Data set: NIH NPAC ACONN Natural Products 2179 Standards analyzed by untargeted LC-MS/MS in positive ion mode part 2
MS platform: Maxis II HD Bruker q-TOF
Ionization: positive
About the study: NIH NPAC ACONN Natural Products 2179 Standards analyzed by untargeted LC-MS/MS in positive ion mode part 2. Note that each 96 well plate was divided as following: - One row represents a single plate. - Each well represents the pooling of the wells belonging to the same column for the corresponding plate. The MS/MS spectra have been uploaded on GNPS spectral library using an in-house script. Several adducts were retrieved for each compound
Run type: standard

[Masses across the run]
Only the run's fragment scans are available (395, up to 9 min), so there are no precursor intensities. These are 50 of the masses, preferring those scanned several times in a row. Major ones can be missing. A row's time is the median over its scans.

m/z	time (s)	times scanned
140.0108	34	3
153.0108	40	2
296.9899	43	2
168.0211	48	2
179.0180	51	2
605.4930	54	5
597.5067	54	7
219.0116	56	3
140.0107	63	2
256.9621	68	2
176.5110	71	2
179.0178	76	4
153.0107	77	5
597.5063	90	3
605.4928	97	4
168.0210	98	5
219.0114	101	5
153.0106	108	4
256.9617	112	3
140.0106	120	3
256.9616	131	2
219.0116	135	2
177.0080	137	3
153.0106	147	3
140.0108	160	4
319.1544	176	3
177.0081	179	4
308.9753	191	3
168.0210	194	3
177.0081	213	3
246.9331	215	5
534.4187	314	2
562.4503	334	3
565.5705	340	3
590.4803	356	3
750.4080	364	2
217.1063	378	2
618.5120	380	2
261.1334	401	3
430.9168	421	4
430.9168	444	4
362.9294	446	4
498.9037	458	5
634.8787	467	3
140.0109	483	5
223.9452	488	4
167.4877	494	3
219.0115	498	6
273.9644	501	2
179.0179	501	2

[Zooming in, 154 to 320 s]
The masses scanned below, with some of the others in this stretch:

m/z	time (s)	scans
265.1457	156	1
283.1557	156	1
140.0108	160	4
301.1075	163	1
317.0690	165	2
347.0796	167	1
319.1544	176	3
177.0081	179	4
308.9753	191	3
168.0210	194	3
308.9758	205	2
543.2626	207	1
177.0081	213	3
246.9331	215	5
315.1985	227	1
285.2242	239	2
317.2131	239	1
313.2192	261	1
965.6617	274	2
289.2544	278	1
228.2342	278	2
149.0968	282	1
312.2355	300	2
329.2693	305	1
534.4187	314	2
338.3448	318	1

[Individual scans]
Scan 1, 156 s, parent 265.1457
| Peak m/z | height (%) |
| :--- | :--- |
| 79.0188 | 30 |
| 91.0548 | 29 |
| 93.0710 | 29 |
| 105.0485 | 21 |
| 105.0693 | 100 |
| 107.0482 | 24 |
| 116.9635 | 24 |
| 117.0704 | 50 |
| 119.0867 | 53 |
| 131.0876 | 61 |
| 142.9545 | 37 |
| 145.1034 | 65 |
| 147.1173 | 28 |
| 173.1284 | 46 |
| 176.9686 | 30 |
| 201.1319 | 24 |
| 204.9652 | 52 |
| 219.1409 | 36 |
The ion is C15H21O4+.

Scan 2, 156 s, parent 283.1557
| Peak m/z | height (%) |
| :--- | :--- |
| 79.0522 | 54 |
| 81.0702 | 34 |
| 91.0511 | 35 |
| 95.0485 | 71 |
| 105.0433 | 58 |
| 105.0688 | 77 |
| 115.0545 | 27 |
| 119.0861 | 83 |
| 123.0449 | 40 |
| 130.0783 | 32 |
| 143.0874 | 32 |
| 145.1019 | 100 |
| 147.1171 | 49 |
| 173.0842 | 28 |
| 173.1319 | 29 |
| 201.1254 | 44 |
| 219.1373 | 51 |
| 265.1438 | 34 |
The ion is C15H23O5+.
Ranked candidates for C15H22O5 [M+H]+:
- artemisinin, CC1CCC2C(C)C(=O)OC3OC4(C)CCC1C32OO4 (0.12)
- not listed (0.88)

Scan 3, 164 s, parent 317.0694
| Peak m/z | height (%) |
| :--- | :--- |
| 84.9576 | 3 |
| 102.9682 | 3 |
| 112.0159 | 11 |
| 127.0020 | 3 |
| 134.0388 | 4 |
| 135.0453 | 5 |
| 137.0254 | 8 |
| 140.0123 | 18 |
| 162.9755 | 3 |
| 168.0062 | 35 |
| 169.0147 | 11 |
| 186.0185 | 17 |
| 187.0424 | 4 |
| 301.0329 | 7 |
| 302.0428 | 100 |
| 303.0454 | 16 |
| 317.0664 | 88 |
The ion is C16H13O7+.

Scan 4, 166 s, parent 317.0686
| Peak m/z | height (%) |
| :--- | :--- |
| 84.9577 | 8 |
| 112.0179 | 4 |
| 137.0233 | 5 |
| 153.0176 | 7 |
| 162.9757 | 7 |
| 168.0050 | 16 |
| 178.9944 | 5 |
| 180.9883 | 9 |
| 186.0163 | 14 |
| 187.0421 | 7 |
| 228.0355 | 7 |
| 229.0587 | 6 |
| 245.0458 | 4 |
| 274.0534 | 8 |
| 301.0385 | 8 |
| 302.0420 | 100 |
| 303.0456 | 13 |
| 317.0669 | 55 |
The ion is C16H13O7+. Class: Flavonoids.

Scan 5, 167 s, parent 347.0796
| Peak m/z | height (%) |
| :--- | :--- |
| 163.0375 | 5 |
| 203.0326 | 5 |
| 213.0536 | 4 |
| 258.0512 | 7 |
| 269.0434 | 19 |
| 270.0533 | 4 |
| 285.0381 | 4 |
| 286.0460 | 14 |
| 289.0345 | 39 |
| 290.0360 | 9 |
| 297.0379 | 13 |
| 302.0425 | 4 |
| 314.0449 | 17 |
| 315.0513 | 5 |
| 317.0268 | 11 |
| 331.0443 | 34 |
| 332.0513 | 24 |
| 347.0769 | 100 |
Axillarin, COc1c(O)cc2oc(-c3ccc(O)c(O)c3)c(OC)c(=O)c2c1O or a close isomer (C17H14O8, [M+H]+). Class: Flavonoids.
Ranked candidates for C17H14O8 [M+H]+:
- Axillarin, COc1c(O)cc2oc(-c3ccc(O)c(O)c3)c(OC)c(=O)c2c1O (0.27)
- not listed (0.73)

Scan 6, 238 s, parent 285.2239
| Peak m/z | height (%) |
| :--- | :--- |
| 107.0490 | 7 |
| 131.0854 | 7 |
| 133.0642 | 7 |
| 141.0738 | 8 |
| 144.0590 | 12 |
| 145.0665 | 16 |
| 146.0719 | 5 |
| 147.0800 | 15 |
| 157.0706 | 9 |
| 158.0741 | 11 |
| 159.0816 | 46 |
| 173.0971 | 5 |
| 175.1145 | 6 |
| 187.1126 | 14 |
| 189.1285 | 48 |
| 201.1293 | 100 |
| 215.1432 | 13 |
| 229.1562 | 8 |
The ion is C20H29O+.

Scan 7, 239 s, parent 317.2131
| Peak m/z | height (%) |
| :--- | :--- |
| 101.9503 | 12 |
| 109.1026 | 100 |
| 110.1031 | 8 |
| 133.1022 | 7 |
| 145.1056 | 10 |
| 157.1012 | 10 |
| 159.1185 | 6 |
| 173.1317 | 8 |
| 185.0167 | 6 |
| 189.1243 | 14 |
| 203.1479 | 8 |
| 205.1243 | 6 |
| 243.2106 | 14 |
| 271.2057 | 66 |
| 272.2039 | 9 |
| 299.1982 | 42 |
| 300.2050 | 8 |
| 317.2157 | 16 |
The ion is C20H29O3+.

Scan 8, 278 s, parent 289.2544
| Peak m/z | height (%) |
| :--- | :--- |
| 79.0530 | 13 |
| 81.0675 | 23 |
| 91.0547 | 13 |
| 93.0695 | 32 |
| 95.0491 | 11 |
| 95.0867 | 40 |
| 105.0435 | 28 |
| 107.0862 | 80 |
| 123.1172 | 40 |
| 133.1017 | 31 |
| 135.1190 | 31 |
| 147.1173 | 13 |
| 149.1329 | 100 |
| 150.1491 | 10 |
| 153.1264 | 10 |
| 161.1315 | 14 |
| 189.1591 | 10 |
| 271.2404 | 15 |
The ion is C20H33O+.

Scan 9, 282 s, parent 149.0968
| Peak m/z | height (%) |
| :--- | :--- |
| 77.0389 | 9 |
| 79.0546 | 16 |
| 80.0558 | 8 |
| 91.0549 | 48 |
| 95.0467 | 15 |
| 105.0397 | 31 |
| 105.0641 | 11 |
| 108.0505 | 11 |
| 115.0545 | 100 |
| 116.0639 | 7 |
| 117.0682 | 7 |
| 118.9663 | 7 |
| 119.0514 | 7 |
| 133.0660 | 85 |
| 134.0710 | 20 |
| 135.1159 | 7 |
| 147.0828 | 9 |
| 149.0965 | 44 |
The ion is C10H13O+.

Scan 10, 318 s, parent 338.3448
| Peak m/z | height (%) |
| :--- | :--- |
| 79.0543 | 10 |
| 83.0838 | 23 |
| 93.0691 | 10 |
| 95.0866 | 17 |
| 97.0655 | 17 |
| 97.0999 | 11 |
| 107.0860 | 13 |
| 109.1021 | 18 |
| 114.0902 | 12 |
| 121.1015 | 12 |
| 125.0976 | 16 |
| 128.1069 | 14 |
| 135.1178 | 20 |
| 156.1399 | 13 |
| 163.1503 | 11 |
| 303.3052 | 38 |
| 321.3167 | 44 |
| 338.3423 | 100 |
Likely formula C22H43NO ([M+H]+, ion C22H44NO+). Class: Fatty Acyls.

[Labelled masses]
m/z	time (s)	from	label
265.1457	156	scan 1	C15H21O4+
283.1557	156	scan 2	C15H23O5+
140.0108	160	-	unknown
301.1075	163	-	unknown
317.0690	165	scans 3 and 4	C16H13O7+
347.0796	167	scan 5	Axillarin or an isomer, C17H14O8 [M+H]+
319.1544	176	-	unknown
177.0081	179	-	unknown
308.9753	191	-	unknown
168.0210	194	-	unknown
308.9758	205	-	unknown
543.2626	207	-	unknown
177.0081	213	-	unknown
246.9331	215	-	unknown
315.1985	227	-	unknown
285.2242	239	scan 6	C20H29O+
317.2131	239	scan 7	C20H29O3+
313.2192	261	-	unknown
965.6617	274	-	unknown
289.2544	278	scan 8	C20H33O+
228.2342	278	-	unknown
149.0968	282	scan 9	C10H13O+
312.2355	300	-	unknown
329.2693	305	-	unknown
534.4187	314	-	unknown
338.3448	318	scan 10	probably C22H43NO [M+H]+